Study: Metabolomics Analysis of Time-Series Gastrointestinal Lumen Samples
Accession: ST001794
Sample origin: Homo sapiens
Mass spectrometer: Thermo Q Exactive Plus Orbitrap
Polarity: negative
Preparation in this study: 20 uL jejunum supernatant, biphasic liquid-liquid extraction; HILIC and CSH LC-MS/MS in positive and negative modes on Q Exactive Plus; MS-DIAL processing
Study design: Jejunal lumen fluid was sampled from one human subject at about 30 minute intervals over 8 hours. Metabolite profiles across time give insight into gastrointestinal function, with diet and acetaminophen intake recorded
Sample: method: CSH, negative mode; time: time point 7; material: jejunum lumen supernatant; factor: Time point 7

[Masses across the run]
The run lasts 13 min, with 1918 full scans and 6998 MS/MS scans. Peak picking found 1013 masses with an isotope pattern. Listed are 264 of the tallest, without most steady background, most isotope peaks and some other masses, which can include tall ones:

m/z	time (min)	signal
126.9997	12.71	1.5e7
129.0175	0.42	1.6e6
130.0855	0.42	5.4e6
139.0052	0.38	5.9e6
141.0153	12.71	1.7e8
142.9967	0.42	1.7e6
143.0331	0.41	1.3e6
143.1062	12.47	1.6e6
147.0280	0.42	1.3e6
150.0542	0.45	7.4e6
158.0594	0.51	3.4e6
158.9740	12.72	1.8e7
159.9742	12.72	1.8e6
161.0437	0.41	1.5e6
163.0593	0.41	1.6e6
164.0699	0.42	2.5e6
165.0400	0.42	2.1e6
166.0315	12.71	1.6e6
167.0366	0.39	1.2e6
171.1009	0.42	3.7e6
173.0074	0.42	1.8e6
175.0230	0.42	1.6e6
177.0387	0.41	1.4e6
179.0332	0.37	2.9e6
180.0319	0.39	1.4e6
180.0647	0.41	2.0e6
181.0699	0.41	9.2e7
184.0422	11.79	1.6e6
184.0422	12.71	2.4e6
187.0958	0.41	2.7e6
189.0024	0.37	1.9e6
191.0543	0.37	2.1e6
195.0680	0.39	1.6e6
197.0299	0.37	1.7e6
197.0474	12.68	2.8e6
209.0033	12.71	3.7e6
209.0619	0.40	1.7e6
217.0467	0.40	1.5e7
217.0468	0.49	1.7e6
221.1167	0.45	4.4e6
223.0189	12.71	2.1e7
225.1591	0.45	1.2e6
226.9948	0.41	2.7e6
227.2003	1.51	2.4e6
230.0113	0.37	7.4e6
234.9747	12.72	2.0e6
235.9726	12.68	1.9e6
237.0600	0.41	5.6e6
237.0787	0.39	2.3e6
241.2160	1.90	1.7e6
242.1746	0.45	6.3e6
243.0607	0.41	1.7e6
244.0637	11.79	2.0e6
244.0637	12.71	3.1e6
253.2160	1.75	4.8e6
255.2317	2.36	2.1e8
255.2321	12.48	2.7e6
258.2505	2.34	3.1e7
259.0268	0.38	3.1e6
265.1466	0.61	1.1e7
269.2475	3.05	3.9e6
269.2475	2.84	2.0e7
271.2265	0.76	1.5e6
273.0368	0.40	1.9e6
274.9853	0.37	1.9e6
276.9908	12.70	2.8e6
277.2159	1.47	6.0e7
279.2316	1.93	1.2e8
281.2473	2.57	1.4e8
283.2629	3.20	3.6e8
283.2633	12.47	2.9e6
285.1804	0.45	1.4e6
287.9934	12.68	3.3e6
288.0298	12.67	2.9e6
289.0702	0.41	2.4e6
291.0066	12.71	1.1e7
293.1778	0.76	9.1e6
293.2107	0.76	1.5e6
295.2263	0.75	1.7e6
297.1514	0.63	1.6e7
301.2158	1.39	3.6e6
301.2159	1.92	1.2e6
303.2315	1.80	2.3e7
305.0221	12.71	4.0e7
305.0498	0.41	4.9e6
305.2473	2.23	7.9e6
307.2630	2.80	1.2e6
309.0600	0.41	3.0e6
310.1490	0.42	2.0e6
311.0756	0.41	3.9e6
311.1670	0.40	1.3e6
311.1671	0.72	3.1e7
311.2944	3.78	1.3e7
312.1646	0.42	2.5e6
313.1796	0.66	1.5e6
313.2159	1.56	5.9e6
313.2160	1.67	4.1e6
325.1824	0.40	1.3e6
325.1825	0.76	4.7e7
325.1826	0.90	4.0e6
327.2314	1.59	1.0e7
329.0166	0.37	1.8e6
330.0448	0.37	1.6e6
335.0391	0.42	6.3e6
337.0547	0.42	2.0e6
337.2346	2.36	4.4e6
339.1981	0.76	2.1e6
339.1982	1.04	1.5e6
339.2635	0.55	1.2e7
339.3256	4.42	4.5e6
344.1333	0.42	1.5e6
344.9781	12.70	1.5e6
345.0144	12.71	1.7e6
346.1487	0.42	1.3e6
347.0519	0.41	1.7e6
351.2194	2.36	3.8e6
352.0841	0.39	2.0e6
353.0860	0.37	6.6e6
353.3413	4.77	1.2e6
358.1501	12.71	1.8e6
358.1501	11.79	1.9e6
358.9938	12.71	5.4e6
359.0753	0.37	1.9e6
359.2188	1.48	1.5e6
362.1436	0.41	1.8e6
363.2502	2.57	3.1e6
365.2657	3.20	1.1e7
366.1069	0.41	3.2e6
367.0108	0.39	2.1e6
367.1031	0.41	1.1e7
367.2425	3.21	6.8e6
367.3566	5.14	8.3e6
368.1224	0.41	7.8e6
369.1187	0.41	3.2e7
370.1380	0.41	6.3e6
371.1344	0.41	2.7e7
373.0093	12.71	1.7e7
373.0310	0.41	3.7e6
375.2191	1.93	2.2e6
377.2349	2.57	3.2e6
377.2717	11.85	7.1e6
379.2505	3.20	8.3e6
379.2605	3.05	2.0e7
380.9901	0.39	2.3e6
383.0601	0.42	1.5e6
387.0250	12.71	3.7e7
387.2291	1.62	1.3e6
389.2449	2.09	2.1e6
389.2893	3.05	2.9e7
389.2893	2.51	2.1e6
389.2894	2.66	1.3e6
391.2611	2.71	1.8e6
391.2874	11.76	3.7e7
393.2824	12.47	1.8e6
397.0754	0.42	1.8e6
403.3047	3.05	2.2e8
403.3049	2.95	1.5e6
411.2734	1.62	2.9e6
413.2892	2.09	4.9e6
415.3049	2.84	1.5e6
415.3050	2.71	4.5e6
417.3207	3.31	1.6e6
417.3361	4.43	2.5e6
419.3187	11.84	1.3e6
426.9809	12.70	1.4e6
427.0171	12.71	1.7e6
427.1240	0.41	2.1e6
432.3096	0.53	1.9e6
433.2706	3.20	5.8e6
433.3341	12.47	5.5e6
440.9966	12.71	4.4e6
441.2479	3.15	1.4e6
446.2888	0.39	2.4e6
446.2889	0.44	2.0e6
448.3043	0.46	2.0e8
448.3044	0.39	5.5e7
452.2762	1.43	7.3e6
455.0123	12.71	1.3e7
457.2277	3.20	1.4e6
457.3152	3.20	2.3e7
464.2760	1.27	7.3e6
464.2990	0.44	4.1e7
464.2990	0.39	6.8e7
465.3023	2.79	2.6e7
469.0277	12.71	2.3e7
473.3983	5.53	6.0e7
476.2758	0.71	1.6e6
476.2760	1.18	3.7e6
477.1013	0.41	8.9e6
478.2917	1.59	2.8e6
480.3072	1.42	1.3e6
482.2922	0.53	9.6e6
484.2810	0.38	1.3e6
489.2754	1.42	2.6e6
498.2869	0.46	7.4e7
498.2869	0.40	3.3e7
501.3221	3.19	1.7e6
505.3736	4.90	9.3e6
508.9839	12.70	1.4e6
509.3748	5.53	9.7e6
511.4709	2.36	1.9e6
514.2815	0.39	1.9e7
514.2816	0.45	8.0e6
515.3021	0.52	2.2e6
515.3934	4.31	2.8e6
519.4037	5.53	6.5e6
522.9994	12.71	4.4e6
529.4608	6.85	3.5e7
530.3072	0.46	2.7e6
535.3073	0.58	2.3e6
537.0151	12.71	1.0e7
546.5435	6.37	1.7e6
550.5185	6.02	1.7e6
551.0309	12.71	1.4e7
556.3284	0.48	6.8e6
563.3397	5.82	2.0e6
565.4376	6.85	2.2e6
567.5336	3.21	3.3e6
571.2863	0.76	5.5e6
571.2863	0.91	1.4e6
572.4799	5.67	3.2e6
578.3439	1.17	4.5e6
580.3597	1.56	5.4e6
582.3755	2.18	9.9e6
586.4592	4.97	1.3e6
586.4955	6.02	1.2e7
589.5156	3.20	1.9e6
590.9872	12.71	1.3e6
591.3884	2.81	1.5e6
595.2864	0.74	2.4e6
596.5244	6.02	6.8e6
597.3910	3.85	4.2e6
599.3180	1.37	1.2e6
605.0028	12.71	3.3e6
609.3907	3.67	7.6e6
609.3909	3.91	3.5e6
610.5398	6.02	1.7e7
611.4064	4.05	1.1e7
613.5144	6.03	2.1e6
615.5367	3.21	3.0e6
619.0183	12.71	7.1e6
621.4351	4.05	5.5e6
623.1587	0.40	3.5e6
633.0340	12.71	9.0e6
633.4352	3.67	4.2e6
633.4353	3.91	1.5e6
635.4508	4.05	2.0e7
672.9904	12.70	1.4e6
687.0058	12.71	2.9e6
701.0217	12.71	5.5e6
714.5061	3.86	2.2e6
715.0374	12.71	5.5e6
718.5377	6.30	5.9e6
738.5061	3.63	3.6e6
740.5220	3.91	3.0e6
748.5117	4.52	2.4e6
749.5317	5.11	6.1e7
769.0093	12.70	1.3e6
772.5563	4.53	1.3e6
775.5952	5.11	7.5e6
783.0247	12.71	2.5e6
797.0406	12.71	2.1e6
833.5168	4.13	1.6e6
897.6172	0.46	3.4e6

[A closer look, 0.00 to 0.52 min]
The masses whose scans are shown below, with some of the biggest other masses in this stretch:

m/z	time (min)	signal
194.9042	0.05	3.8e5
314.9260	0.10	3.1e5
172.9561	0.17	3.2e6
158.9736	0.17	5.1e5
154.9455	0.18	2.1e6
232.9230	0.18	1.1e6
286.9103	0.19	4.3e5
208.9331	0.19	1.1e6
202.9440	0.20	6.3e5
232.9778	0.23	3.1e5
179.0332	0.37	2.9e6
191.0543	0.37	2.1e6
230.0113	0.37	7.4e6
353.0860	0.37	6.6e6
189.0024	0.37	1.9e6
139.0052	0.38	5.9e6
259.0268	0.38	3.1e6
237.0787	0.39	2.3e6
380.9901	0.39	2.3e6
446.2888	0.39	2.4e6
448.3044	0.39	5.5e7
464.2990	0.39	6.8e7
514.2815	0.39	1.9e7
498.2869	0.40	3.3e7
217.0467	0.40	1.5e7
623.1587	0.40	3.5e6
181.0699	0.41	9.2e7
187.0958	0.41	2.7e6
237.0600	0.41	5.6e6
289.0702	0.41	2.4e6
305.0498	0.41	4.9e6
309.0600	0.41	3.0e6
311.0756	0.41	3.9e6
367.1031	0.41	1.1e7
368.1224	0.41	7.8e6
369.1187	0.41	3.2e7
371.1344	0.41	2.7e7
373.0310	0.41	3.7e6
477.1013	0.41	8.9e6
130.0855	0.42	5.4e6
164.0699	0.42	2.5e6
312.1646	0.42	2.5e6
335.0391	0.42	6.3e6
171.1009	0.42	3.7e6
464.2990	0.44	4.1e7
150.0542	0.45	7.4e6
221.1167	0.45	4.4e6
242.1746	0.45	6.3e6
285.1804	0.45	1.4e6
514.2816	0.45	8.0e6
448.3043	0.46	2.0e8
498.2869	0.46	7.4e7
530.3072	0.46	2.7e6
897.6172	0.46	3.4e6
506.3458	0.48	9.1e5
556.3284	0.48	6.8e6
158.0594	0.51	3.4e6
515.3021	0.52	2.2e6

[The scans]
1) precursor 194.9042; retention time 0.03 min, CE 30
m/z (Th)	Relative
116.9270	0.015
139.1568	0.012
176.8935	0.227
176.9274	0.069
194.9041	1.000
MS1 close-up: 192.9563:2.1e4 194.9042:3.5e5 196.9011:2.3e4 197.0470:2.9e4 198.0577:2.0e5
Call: Likely inorganic or metal-containing ion. Estimated probability 0.80.

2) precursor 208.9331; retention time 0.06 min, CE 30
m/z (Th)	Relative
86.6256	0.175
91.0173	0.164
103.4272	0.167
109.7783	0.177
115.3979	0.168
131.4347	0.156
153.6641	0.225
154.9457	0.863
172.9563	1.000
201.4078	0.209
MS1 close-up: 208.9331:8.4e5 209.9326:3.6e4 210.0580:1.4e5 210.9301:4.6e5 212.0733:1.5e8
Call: Neutral losses: HCl to 172.9563. C7H4Cl3O-; most likely C7H5Cl3O as [M-H]-. No structure assigned. Estimated probability 0.82.

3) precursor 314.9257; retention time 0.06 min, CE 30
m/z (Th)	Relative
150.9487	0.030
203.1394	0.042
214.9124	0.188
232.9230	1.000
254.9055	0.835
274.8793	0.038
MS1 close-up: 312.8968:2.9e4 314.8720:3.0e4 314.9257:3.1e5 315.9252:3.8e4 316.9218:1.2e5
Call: Likely inorganic or metal-containing ion. Estimated probability 0.80.

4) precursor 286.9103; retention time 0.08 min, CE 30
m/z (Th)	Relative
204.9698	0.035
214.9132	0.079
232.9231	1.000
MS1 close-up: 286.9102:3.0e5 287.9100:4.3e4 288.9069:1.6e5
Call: Likely metal adduct ion. Estimated probability 0.62.

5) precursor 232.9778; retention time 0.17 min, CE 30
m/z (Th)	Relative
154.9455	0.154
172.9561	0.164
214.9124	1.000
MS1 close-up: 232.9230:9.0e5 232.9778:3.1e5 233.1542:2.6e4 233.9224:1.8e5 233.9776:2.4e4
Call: Likely inorganic or metal-containing ion. Estimated probability 0.80. The spectrum may be mixed.

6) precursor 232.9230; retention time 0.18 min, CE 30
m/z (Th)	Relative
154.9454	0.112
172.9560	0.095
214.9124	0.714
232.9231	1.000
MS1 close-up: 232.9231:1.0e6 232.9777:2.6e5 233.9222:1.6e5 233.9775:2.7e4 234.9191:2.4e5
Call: Likely inorganic or metal-containing ion. Estimated probability 0.80.

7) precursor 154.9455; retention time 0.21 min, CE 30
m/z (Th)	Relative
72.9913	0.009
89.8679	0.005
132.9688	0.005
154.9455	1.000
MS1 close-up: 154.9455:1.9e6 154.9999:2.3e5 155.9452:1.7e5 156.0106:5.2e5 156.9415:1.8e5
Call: Best ion formula, uncertain: C7HCl2-. Possibly formed in the source.

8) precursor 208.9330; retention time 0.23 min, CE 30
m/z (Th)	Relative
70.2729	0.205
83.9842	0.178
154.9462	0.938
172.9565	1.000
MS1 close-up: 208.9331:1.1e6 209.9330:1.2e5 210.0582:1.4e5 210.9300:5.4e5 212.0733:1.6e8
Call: Likely inorganic or metal-containing ion. Estimated probability 0.80.

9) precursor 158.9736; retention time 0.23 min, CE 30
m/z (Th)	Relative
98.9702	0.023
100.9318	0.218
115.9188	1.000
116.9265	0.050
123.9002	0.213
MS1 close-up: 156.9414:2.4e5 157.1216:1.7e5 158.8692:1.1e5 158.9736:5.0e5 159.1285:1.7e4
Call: Likely inorganic or metal-containing ion. Estimated probability 0.80.

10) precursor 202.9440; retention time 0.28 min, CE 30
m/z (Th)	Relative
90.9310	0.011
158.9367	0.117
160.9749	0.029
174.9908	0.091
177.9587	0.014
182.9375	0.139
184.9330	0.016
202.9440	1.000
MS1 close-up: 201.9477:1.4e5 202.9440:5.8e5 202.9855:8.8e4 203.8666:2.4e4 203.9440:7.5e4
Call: Likely inorganic or metal-containing ion. Estimated probability 0.80.

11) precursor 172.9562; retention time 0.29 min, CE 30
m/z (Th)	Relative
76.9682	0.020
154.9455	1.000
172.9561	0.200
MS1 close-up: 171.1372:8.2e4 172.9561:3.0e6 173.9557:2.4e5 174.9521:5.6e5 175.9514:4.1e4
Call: Neutral losses: H2O to 154.9455. Best ion formula, uncertain: C7H3Cl2O-. Possibly formed in the source. Estimated probability 0.85.

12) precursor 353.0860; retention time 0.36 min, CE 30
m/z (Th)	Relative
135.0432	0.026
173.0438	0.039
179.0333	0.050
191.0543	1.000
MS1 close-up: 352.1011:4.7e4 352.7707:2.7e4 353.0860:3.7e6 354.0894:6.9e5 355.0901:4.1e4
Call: Likely Chlorogenic Acid, O=C(C=Cc1ccc(O)c(O)c1)OC1CC(O)(C(=O)O)CC(O)C1O (C16H18O9, [M-H]-). Estimated probability 0.89. Likely class: Organooxygen compounds.
Structure candidates for C16H18O9 [M-H]-, most likely first:
  Chlorogenic Acid, O=C(C=Cc1ccc(O)c(O)c1)OC1CC(O)(C(=O)O)CC(O)C1O (89%)
  something else (11%)

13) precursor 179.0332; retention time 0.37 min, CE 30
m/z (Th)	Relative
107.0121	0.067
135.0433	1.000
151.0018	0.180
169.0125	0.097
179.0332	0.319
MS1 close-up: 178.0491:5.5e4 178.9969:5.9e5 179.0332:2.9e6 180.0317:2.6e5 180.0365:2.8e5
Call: Neutral losses: C2H4 to 151.0018, CO2 to 135.0433. Best ion formula, uncertain: C9H7O4-. A better scan would help confirm this.

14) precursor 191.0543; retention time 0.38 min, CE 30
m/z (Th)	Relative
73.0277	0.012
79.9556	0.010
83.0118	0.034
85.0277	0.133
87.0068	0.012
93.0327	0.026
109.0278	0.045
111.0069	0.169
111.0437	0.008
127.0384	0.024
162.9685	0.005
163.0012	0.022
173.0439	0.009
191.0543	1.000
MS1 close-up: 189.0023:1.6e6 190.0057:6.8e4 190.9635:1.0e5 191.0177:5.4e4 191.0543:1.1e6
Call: Elutes with scan 12, which has this ion among its fragments, so it may be a piece broken off in the ion source. From this scan alone: Neutral losses: CH2O2 + H2O to 127.0384. Best ion formula, uncertain: C7H11O6-. A better scan would help confirm this.

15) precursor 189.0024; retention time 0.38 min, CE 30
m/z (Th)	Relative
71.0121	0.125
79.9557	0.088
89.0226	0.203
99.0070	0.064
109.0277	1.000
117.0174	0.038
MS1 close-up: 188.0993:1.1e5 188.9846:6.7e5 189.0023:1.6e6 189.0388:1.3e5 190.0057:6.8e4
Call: The ion is C5H2N4NaO3-. This ion alone may not settle the call. Some main peaks are unassigned, so the spectrum may be mixed.

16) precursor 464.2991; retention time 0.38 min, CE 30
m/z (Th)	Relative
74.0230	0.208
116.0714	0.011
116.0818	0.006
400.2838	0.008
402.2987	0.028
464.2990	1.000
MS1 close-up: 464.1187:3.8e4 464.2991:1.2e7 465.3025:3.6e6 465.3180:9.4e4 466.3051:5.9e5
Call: The ion is C26H42NO6-.

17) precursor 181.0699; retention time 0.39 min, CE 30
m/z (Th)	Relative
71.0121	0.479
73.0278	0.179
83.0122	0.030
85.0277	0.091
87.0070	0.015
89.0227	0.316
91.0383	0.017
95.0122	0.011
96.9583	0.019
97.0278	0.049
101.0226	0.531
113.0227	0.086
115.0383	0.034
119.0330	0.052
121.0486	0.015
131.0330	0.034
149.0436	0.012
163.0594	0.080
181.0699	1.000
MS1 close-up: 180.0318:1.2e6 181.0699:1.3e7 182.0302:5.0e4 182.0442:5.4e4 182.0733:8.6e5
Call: Neutral losses: H2O to 163.0594. Best ion formula, uncertain: C6H13O6-. Possibly formed in the source. Some main peaks are unassigned, so the spectrum may be mixed.

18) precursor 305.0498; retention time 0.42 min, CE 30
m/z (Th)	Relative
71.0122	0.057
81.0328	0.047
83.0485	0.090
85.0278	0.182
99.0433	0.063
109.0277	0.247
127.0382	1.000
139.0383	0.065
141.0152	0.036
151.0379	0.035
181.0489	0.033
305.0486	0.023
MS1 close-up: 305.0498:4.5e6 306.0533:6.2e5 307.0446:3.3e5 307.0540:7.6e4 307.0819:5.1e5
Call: Best ion formula, uncertain: C9H12F3O8-. This ion alone may not settle the call.

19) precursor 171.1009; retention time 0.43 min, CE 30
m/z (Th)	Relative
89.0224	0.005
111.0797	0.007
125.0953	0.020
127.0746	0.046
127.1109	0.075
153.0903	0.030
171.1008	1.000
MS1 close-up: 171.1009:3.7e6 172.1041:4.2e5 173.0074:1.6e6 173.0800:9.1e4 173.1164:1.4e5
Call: Neutral losses: H2O to 153.0903, CO2 to 127.1109, CH2O2 to 125.0953. Best ion formula, uncertain: C9H15O3-. A better scan would help confirm this.

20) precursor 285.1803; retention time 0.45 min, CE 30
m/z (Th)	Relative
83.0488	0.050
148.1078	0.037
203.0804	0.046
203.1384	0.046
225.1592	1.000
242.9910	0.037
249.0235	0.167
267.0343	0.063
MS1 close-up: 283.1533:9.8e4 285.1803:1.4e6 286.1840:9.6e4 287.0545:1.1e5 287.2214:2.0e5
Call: Neutral losses: C2H4O2 to 225.1592. Best ion formula, uncertain: C14H25N2O4-. This ion alone may not settle the call. Estimated probability 0.73.

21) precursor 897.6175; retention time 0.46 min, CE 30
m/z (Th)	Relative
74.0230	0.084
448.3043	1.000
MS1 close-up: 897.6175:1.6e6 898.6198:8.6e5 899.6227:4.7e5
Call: Best ion formula, uncertain: C52H85N2O10-. Estimated probability 0.76.

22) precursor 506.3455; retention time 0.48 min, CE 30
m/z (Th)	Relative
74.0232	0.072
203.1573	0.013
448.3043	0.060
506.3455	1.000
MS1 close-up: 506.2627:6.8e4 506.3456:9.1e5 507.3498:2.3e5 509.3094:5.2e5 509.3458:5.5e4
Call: Best ion formula, uncertain: C29H48NO6-. A better scan would help confirm this.

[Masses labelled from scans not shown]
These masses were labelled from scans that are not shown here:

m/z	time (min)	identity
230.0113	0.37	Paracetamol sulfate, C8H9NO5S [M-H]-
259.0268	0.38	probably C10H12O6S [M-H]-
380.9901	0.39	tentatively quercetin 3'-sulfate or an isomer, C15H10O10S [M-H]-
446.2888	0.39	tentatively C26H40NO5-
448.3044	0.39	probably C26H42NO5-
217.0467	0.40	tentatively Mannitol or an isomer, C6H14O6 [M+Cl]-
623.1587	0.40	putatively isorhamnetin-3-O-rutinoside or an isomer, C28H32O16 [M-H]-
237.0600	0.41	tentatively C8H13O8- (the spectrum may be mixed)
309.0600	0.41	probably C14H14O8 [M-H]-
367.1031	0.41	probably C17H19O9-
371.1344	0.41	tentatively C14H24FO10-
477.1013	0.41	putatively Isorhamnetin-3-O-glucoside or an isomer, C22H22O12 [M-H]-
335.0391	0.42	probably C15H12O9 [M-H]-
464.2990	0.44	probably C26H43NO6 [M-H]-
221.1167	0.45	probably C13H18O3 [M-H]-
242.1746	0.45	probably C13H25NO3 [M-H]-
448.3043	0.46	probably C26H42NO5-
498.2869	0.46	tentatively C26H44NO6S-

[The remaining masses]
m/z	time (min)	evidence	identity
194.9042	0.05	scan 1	probably an inorganic or metal-containing ion
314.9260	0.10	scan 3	probably an inorganic or metal-containing ion
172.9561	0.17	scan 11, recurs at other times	tentatively C7H3Cl2O- (perhaps background, or a peak's tail)
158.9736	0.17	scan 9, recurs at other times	probably an inorganic or metal-containing ion (perhaps background, or a peak's tail)
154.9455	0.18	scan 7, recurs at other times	tentatively C7HCl2- (perhaps background, or a peak's tail)
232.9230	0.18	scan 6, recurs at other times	probably an inorganic or metal-containing ion (perhaps background, or a peak's tail)
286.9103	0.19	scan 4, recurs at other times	probably a metal adduct ion (perhaps background, or a peak's tail)
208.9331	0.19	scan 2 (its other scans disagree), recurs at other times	probably C7H5Cl3O [M-H]- (perhaps background, or a peak's tail)
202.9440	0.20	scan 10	probably an inorganic or metal-containing ion
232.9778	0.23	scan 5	probably an inorganic or metal-containing ion
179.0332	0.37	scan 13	tentatively C9H7O4-
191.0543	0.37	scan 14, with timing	C7H11O6-, probably an in-source fragment of the molecule that gives 353.0860 (likely Chlorogenic Acid)
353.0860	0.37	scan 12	likely Chlorogenic Acid, C16H18O9 [M-H]-
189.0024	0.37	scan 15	probably C5H2N4NaO3- (the spectrum may be mixed)
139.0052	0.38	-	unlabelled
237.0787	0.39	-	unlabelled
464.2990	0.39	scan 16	probably C26H42NO6-
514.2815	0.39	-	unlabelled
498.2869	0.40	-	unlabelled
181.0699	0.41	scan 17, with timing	probably [M-H]- of the molecule that gives 217.0467 (tentatively Mannitol or an isomer)
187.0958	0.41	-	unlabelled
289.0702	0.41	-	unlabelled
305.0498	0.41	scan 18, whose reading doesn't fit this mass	unlabelled
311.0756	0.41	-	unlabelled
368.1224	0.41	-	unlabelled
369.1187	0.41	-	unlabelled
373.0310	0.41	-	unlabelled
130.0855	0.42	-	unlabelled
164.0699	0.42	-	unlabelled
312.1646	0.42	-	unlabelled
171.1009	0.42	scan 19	tentatively C9H15O3-
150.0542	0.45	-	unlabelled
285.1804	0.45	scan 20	tentatively C14H25N2O4-
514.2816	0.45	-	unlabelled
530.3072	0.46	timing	probably [M-H+CH3COONa]- of the molecule that gives 448.3043 (C26H43NO5)
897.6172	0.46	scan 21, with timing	probably [2M-H]- of the molecule that gives 448.3043 (C26H43NO5)
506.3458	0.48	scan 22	tentatively C29H48NO6-
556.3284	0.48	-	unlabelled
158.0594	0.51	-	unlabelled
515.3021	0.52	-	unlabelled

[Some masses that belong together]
- At 0.37 min, 2 masses probably come from one molecule, likely Chlorogenic Acid (C16H18O9): 353.0860 [M-H]- and 191.0543 fragment.
- At 0.40 min, 2 masses probably come from one molecule, tentatively Mannitol or an isomer (C6H14O6): 217.0467 [M+Cl]- and 181.0699 [M-H]-.
- At 0.46 min, 3 masses probably come from one molecule, C26H43NO5: 448.3043 [M-H]-, 530.3072 [M-H+CH3COONa]- and 897.6172 [2M-H]-.